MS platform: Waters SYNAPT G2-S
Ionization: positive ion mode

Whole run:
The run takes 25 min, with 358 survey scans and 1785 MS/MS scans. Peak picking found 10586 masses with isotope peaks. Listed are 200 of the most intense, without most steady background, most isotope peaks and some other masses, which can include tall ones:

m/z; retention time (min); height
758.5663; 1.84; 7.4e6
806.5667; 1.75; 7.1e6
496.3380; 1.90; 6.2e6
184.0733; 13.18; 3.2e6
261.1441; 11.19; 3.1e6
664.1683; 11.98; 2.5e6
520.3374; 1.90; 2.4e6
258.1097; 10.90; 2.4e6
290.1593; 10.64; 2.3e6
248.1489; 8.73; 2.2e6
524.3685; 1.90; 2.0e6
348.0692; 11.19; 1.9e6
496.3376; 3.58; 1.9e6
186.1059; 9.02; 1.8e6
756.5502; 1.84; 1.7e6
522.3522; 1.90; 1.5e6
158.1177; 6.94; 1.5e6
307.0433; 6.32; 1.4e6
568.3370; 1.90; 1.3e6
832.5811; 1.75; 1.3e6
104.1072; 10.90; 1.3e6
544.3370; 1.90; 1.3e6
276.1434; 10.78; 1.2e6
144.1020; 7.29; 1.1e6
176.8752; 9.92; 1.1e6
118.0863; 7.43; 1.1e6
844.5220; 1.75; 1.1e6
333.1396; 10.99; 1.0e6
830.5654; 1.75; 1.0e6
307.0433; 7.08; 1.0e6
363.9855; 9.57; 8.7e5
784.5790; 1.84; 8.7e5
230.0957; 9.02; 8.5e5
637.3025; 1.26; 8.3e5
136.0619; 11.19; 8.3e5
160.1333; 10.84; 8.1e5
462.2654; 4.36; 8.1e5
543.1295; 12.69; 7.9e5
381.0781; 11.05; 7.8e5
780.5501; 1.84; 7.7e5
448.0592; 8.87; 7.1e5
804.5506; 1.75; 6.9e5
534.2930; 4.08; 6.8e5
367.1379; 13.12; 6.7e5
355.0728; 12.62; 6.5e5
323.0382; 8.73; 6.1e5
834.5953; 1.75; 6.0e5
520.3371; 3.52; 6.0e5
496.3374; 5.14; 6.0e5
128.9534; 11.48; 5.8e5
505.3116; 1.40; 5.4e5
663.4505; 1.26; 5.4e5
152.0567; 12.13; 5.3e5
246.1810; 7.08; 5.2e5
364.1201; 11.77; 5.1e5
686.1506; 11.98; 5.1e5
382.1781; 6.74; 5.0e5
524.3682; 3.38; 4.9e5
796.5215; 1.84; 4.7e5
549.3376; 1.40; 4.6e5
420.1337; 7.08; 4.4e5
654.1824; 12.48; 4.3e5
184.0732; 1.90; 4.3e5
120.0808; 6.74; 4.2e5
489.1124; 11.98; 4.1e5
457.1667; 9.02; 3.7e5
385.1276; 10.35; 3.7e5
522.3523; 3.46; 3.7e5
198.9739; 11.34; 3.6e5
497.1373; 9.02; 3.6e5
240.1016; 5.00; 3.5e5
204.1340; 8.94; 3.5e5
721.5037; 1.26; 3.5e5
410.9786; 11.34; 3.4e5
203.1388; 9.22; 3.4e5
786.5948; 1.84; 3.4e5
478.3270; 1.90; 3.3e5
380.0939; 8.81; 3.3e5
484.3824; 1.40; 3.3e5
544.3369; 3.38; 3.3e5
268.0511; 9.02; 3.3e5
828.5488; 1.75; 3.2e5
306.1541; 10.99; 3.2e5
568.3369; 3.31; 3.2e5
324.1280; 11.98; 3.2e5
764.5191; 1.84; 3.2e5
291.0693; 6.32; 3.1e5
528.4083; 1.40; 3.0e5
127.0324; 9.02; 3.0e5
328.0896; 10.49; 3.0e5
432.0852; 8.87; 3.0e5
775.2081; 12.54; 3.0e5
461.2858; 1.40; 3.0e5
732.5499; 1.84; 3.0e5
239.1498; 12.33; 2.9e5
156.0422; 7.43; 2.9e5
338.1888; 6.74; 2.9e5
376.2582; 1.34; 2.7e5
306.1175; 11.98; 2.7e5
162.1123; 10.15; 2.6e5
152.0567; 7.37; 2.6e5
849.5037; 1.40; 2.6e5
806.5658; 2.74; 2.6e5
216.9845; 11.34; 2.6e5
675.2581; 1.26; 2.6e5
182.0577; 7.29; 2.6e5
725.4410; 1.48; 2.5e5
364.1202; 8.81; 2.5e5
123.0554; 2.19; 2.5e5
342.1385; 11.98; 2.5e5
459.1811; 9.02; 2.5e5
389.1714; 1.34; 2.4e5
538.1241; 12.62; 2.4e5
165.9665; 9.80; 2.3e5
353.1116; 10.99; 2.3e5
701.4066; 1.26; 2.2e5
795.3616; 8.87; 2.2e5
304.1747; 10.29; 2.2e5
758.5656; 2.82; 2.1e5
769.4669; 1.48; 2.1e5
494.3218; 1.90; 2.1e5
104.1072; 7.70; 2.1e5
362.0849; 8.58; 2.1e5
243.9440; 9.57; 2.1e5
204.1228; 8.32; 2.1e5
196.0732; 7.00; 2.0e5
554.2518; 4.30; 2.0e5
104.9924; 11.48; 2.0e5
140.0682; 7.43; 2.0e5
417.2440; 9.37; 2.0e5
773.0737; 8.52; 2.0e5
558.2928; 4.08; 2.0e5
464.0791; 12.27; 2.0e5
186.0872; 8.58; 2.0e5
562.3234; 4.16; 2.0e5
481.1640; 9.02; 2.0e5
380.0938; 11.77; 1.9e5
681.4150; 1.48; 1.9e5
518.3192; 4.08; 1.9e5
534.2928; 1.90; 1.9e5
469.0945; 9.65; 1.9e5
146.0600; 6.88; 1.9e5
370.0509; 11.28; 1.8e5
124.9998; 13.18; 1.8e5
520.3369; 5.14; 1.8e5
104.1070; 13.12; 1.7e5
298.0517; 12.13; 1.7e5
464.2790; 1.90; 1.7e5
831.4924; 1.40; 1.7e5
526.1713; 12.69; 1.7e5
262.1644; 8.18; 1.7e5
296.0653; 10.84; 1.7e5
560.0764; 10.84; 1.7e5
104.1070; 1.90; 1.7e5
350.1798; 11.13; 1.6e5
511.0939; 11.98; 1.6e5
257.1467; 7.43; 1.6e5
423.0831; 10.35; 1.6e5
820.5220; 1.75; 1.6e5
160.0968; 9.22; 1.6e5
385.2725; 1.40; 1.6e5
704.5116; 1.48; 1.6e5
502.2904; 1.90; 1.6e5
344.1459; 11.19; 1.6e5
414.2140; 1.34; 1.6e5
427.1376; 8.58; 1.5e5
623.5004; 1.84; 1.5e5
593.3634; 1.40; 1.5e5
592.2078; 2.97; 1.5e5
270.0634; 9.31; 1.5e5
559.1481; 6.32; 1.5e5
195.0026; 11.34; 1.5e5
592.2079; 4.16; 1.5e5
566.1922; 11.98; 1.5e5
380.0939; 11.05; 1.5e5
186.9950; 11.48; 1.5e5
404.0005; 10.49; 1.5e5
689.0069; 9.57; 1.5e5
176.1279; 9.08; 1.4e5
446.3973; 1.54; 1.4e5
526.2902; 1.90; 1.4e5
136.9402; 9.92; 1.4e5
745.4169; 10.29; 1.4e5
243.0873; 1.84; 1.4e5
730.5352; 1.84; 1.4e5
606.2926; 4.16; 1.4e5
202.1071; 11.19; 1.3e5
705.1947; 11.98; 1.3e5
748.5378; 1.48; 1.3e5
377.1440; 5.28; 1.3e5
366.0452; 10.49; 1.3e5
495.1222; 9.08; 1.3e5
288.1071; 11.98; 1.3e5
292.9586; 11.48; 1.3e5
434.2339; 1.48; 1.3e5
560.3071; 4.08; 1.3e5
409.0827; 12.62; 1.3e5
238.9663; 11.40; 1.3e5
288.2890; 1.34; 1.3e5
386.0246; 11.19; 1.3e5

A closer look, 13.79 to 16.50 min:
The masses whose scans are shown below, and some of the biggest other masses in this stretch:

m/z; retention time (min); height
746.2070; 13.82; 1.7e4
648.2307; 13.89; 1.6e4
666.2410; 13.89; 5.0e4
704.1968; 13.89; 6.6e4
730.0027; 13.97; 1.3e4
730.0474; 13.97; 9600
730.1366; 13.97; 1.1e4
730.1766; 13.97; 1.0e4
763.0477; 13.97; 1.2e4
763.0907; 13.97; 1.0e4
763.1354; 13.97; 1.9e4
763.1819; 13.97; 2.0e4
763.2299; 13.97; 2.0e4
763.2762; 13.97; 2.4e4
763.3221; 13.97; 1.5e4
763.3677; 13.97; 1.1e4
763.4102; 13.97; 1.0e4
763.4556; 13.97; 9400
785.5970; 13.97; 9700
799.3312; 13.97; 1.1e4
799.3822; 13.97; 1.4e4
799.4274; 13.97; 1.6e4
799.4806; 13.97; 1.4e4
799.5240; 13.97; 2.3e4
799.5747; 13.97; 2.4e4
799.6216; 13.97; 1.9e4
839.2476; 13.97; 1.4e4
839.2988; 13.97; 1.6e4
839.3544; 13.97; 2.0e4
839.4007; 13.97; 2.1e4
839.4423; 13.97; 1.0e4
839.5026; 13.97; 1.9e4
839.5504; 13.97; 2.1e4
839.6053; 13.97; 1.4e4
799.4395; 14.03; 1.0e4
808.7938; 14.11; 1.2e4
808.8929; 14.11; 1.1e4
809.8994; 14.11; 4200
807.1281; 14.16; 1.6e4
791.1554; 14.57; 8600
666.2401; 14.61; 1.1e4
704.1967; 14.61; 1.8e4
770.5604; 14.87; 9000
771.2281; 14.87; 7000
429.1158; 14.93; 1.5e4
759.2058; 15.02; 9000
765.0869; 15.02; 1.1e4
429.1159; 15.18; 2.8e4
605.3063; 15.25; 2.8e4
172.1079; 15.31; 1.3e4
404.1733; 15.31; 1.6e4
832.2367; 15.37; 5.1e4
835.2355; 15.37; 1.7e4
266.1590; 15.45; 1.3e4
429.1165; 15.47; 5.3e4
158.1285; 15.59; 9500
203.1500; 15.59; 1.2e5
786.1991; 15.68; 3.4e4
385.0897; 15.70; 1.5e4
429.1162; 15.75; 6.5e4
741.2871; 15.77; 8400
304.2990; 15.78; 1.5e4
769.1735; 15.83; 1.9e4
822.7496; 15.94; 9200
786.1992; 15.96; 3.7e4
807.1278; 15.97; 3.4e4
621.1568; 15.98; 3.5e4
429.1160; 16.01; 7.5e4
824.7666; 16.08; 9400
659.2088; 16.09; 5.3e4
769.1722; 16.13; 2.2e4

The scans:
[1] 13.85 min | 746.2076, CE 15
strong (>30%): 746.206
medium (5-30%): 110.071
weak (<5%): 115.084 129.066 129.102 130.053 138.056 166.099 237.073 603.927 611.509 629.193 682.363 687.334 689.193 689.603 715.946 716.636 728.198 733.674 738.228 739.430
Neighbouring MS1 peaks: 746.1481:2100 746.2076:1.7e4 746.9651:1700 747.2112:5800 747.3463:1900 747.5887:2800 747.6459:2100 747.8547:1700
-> Small ions: 129.102 C6H13N2O+, 129.066 C5H9N2O2+. The spectrum may be mixed.

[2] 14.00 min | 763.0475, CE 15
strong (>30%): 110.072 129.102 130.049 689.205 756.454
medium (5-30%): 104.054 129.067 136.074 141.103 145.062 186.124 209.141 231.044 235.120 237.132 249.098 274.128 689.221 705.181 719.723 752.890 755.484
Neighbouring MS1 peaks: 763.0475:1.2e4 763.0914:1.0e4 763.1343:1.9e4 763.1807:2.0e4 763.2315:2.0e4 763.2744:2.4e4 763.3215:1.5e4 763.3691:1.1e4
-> Small ions: 141.103 C7H13N2O+, 130.049 C5H8NO3+, 129.102 C6H13N2O+, 110.072 C5H8N3+. The spectrum may be mixed.

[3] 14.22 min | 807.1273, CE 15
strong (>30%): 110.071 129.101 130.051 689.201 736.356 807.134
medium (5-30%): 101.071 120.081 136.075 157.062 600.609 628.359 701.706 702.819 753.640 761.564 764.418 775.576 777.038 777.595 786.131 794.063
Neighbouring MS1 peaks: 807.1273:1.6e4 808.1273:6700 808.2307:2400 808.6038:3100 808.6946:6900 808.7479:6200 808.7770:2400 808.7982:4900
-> Small ions: 120.081 C8H10N+, 110.071 C5H8N3+, 101.071 C4H9N2O+. The spectrum may be mixed.

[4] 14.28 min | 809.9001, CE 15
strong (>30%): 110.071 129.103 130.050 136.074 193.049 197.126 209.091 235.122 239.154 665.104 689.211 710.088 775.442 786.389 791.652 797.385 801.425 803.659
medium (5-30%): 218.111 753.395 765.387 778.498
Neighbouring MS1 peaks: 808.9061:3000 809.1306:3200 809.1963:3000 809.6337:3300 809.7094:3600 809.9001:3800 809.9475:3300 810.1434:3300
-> Small ions: 130.050 C5H8NO3+, 110.071 C5H8N3+. The spectrum may be mixed.

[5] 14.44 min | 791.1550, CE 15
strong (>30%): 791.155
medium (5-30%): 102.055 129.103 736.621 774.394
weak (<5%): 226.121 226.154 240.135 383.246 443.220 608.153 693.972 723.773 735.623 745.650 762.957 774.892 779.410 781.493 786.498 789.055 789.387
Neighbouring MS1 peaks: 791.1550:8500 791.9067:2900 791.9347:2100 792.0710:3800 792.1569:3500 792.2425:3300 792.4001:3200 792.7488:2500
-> Small ions: 102.055 C4H8NO2+. The spectrum may be mixed.

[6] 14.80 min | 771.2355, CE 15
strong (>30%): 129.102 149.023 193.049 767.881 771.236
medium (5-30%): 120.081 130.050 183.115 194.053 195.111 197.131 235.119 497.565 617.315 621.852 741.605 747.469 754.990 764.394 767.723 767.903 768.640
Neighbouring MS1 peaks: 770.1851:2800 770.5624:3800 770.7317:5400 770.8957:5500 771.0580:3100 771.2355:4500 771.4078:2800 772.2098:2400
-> Small ions: 130.050 C5H8NO3+, 129.102 C6H13N2O+, 120.081 C8H10N+. The spectrum may be mixed.

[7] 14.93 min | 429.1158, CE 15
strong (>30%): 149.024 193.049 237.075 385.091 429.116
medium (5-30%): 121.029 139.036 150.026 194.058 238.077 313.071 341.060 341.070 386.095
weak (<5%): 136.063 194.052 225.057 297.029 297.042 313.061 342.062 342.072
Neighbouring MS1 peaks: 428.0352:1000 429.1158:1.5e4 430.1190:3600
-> Likely formula C22H20O9 ([M+H]+, ion C22H21O9+).
Annotated peaks: 429.116 = precursor; 385.091 = C20H17O8+ (loss of C2H4O); 313.071 = C17H13O6+ (loss of C5H8O3); 237.075 = C12H13O5+ (loss of C10H8O4); 193.049 = C10H9O4+; 149.024 = C8H5O3+; 121.029 = C7H5O2+

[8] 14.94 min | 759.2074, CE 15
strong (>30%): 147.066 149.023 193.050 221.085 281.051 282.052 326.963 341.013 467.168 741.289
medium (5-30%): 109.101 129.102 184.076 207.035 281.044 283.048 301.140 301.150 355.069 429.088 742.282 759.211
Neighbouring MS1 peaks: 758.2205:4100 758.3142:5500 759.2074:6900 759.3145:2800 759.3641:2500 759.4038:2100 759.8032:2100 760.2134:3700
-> Small ions: 129.102 C6H13N2O+, 109.101 C8H13+. The spectrum may be mixed.

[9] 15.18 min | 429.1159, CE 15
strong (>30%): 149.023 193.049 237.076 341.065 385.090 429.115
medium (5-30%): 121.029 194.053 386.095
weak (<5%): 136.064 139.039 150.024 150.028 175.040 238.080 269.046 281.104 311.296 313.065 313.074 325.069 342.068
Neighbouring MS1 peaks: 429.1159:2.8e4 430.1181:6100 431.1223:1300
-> Likely formula C22H20O9 ([M+H]+, ion C22H21O9+).
Annotated peaks: 429.115 = precursor; 385.090 = C20H17O8+ (loss of C2H4O); 341.065 = C18H13O7+ (loss of C4H8O2); 237.076 = C12H13O5+ (loss of C10H8O4); 193.049 = C10H9O4+; 149.023 = C8H5O3+; 121.029 = C7H5O2+

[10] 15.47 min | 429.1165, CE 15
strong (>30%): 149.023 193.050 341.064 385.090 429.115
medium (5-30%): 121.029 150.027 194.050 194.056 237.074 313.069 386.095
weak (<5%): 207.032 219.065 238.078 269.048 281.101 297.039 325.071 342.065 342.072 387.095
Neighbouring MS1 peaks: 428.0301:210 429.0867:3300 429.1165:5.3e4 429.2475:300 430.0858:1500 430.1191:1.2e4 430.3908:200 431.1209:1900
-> Likely formula C22H20O9 ([M+H]+, ion C22H21O9+).
Annotated peaks: 429.115 = precursor; 385.090 = C20H17O8+ (loss of C2H4O); 297.039 = C16H9O6+ (loss of C6H12O3); 193.050 = C10H9O4+; 149.023 = C8H5O3+; 121.029 = C7H5O2+

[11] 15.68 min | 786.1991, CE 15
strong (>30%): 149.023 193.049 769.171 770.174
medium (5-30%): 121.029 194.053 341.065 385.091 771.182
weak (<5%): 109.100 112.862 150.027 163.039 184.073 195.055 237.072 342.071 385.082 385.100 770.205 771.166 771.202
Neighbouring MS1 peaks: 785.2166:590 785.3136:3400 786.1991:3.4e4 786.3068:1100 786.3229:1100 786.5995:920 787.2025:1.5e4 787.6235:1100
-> [M+NH4]+ of C40H32O16; best candidate, uncertain: O=C1OCCOC(=O)c2ccc(cc2)C(=O)OCCOC(=O)c2ccc(cc2)C(=O)OCCOC(=O)c2ccc(cc2)C(=O)OCCOC(=O)c2ccc1cc2.
Ranked candidates for C40H32O16 [M+NH4]+: O=C1OCCOC(=O)c2ccc(cc2)C(=O)OCCOC(=O)c2ccc(cc2)C(=O)OCCOC(=O)c2ccc(cc2)C(=O)OCCOC(=O)c2ccc1cc2: 0.53; something else: 0.47
Annotated peaks: 385.091 = C20H17O8+; 341.065 = C18H13O7+; 193.049 = C10H9O4+; 149.023 = C8H5O3+; 121.029 = C7H5O2+

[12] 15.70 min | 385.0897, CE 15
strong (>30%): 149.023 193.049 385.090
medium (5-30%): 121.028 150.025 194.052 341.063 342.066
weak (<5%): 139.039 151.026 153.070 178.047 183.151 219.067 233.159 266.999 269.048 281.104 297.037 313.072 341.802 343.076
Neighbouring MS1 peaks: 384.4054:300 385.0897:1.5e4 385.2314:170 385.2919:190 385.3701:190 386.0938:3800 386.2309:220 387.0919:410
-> Ion formula C20H17O8+; adduct and structure open.
Annotated peaks: 385.090 = precursor; 193.049 = C10H9O4+ (loss of C10H8O4); 149.023 = C8H5O3+; 121.028 = C7H5O2+

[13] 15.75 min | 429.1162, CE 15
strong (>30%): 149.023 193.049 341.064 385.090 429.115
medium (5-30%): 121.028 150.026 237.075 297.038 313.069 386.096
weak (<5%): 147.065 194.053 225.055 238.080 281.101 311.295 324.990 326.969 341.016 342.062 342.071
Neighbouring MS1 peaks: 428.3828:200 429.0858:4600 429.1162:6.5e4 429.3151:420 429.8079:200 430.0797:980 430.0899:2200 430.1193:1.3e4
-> Likely formula C22H20O9 ([M+H]+, ion C22H21O9+).
Annotated peaks: 429.115 = precursor; 237.075 = C12H13O5+ (loss of C10H8O4); 193.049 = C10H9O4+; 149.023 = C8H5O3+; 121.028 = C7H5O2+

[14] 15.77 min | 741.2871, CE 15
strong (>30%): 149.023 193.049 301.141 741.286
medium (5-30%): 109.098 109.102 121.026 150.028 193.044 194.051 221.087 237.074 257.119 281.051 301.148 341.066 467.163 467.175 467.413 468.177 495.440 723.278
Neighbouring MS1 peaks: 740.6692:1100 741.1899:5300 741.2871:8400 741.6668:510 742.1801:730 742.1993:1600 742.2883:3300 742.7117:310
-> Best ion formula, uncertain: C42H45O12+. This spectrum alone may not be enough to confirm it. The spectrum may be mixed.
Annotated peaks: 741.286 = precursor; 723.278 = C42H43O11+ (loss of H2O); 341.066 = C18H13O7+; 301.148 = C11H25O9+; 281.051 = C9H13O10+; 193.049 = C10H9O4+; 149.023 = C8H5O3+; 109.102 = C8H13+

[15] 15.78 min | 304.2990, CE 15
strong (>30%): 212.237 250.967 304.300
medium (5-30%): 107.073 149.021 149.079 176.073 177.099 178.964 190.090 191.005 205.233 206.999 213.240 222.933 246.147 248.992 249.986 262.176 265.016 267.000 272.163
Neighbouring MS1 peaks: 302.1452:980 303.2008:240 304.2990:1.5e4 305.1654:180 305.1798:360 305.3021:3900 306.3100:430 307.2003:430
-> [M]+ of C21H38N; a weak lead is Benzododecinium, CCCCCCCCCCCC[N+](C)(C)Cc1ccccc1 or something close to it. Much of the strong signal is not assigned to this ion.

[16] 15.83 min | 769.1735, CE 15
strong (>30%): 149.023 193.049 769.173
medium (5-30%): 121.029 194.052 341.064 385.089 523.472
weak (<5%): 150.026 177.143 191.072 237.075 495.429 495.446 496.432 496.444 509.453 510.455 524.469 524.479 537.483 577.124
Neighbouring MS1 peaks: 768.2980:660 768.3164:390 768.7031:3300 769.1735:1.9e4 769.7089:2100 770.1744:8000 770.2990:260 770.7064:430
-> Best ion formula, uncertain: C40H33O16+. This ion alone may not settle the call.
Annotated peaks: 769.173 = precursor; 341.064 = C18H13O7+; 193.049 = C10H9O4+; 149.023 = C8H5O3+; 121.029 = C7H5O2+

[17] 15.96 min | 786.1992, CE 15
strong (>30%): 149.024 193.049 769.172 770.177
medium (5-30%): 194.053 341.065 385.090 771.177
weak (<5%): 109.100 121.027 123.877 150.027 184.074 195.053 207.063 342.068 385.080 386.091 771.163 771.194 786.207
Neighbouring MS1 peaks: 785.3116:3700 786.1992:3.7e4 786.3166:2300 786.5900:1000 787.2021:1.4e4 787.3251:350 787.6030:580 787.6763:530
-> [M+NH4]+ of C40H32O16; best candidate, uncertain: O=C1OCCOC(=O)c2ccc(cc2)C(=O)OCCOC(=O)c2ccc(cc2)C(=O)OCCOC(=O)c2ccc(cc2)C(=O)OCCOC(=O)c2ccc1cc2.
Ranked candidates for C40H32O16 [M+NH4]+: O=C1OCCOC(=O)c2ccc(cc2)C(=O)OCCOC(=O)c2ccc(cc2)C(=O)OCCOC(=O)c2ccc(cc2)C(=O)OCCOC(=O)c2ccc1cc2: 0.53; something else: 0.47
Annotated peaks: 786.207 = precursor; 341.065 = C18H13O7+; 193.049 = C10H9O4+; 149.024 = C8H5O3+

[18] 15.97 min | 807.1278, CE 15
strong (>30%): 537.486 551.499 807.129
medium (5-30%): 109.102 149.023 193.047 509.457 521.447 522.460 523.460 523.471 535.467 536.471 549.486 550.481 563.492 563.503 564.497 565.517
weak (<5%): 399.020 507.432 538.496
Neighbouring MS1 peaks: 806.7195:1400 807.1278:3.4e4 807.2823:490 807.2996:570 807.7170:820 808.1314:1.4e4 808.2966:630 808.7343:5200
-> Best ion formula, uncertain: C40H32KO16+. This ion alone may not settle the call. Much of the strong signal is not assigned to this ion.

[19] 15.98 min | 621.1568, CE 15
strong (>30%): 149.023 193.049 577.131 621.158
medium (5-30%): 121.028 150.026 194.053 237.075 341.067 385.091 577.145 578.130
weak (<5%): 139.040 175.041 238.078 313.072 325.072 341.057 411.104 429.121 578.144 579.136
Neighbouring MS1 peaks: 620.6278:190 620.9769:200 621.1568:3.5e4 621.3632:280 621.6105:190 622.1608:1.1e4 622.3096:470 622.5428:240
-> [M+H]+ of C32H28O13; best candidate, uncertain: O=C1OCCOCCOC(=O)c2ccc(cc2)C(=O)OCCOC(=O)c2ccc(cc2)C(=O)OCCOC(=O)c2ccc1cc2.
Ranked candidates for C32H28O13 [M+H]+: O=C1OCCOCCOC(=O)c2ccc(cc2)C(=O)OCCOC(=O)c2ccc(cc2)C(=O)OCCOC(=O)c2ccc1cc2: 0.56; something else: 0.44
Annotated peaks: 621.158 = precursor; 385.091 = C20H17O8+; 341.067 = C18H13O7+; 237.075 = C12H13O5+; 193.049 = C10H9O4+; 149.023 = C8H5O3+; 121.028 = C7H5O2+

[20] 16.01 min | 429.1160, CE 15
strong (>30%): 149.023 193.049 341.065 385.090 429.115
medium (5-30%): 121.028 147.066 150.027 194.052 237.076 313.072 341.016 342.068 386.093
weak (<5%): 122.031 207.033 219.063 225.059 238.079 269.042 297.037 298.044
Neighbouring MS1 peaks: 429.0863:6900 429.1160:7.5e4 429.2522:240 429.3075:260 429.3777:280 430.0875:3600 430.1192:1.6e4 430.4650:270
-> Likely formula C22H20O9 ([M+H]+, ion C22H21O9+).
Annotated peaks: 429.115 = precursor; 385.090 = C20H17O8+ (loss of C2H4O); 341.065 = C18H13O7+ (loss of C4H8O2); 313.072 = C17H13O6+ (loss of C5H8O3); 237.076 = C12H13O5+ (loss of C10H8O4); 193.049 = C10H9O4+; 149.023 = C8H5O3+; 121.028 = C7H5O2+

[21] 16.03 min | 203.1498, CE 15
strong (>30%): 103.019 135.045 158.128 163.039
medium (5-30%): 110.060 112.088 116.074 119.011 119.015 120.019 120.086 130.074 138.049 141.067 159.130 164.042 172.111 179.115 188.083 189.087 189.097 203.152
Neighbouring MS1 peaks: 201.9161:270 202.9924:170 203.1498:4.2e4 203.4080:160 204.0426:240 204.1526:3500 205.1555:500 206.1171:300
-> Losses from the precursor: CH3NO to 158.128, C3H9NO2 to 112.088. Small ions: 158.128 C7H16N3O+.

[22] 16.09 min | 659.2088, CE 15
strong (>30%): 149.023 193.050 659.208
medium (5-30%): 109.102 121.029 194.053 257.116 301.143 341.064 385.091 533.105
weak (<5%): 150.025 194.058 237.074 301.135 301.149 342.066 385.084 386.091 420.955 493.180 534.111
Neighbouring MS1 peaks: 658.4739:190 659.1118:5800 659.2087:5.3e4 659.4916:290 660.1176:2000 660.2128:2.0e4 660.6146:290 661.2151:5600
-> Small ions: 109.102 C8H13+.

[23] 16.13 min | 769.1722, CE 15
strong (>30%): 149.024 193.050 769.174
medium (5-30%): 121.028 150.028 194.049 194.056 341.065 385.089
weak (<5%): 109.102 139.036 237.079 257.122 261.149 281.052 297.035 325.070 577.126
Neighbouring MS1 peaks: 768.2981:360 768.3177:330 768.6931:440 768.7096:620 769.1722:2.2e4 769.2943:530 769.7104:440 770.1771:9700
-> [M+H]+ of C40H32O16; best candidate, uncertain: O=C1OCCOC(=O)c2ccc(cc2)C(=O)OCCOC(=O)c2ccc(cc2)C(=O)OCCOC(=O)c2ccc(cc2)C(=O)OCCOC(=O)c2ccc1cc2.
Ranked candidates for C40H32O16 [M+H]+: O=C1OCCOC(=O)c2ccc(cc2)C(=O)OCCOC(=O)c2ccc(cc2)C(=O)OCCOC(=O)c2ccc(cc2)C(=O)OCCOC(=O)c2ccc1cc2: 0.54; something else: 0.46
Annotated peaks: 769.174 = precursor; 341.065 = C18H13O7+; 193.050 = C10H9O4+; 149.024 = C8H5O3+; 121.028 = C7H5O2+

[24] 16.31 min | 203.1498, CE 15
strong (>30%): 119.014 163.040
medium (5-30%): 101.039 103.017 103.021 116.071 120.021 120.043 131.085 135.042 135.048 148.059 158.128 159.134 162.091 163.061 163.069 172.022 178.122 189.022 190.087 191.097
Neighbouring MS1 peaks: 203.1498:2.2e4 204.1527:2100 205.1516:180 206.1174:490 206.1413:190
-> Losses from the precursor: CH3NO to 158.128. Small ions: 158.128 C7H16N3O+, 116.071 C5H10NO2+.

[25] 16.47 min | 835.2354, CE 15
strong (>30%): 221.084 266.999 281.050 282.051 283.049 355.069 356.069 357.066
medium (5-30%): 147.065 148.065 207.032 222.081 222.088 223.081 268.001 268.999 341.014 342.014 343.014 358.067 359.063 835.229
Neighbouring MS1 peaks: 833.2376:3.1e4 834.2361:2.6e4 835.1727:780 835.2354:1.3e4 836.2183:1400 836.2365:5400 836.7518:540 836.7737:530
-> Small ions: 147.065 C6H11O4+.

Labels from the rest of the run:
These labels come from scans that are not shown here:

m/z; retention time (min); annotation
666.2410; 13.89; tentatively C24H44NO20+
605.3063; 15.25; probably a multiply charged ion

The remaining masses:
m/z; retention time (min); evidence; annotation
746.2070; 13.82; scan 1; unknown
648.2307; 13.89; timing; probably [M+H-H2O]+ of the molecule that gives 666.2410 (tentatively C24H43NO20)
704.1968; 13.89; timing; probably [M+K]+ of the molecule that gives 666.2410 (tentatively C24H43NO20)
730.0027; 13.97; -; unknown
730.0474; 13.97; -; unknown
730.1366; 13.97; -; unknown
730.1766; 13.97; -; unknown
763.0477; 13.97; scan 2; unknown
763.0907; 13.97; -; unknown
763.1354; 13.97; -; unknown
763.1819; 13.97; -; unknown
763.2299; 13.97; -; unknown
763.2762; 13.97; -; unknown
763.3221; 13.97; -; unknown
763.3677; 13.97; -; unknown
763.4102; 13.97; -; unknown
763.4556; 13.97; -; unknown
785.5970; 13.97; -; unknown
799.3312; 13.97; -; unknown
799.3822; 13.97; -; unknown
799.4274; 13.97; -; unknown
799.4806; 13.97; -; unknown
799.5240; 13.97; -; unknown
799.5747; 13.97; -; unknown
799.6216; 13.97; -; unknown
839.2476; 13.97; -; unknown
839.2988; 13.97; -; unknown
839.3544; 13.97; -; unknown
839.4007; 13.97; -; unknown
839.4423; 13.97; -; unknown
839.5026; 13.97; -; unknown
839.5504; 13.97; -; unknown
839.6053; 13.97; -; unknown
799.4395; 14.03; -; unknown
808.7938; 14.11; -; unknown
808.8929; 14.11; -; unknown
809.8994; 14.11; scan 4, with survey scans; probably an isotope peak of 808.8929
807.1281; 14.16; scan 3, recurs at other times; unknown (perhaps background, or a peak's tail)
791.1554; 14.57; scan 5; unknown
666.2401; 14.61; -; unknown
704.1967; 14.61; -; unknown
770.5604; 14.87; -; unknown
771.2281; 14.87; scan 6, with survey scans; probably an isotope peak of 769.2346
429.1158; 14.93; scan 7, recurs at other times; probably C22H20O9 [M+H]+ (perhaps background, or a peak's tail)
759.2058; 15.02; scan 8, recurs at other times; unknown (perhaps background, or a peak's tail)
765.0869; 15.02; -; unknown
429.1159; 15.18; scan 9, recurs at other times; probably C22H20O9 [M+H]+ (perhaps background, or a peak's tail)
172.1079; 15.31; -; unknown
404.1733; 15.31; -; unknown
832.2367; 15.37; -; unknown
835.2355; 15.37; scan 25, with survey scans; probably an isotope peak of 832.2367
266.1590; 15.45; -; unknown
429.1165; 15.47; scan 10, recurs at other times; probably C22H20O9 [M+H]+ (perhaps background, or a peak's tail)
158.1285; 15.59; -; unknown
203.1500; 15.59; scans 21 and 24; unknown
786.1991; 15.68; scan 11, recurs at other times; tentatively O=C1OCCOC(=O)c2ccc(cc2)C(=O)OCCOC(=O)c2ccc(cc2)C(=O)OCCOC(=O)c2ccc(cc2)C(=O)OCCOC(=O)c2ccc1cc2, C40H32O16 [M+NH4]+, usually a lab contaminant (perhaps background, or a peak's tail)
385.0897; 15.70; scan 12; C20H17O8+
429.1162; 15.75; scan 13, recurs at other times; probably C22H20O9 [M+H]+ (perhaps background, or a peak's tail)
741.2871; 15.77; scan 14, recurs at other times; tentatively C42H45O12+ (the spectrum may be mixed) (perhaps background, or a peak's tail)
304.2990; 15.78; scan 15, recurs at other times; tentatively Benzododecinium or an isomer, C21H38N [M]+ (the spectrum may be mixed), usually a lab contaminant (perhaps background, or a peak's tail)
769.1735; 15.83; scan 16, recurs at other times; tentatively C40H33O16+ (perhaps background, or a peak's tail)
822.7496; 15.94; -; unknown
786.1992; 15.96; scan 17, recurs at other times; tentatively O=C1OCCOC(=O)c2ccc(cc2)C(=O)OCCOC(=O)c2ccc(cc2)C(=O)OCCOC(=O)c2ccc(cc2)C(=O)OCCOC(=O)c2ccc1cc2, C40H32O16 [M+NH4]+, usually a lab contaminant (perhaps background, or a peak's tail)
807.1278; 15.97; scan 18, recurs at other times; tentatively C40H32KO16+ (the spectrum may be mixed) (perhaps background, or a peak's tail)
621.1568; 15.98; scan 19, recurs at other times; tentatively O=C1OCCOCCOC(=O)c2ccc(cc2)C(=O)OCCOC(=O)c2ccc(cc2)C(=O)OCCOC(=O)c2ccc1cc2, C32H28O13 [M+H]+, usually a lab contaminant (perhaps background, or a peak's tail)
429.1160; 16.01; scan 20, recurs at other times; probably C22H20O9 [M+H]+ (perhaps background, or a peak's tail)
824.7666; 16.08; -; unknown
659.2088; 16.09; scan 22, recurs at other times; unknown (perhaps background, or a peak's tail)
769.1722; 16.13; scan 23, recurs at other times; tentatively O=C1OCCOC(=O)c2ccc(cc2)C(=O)OCCOC(=O)c2ccc(cc2)C(=O)OCCOC(=O)c2ccc(cc2)C(=O)OCCOC(=O)c2ccc1cc2, C40H32O16 [M+H]+, usually a lab contaminant (perhaps background, or a peak's tail)

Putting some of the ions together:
- At 13.89 min, 3 masses probably come from one molecule, C24H43NO20: 666.2410 [M+H]+, 704.1968 [M+K]+ and 648.2307 [M+H-H2O]+.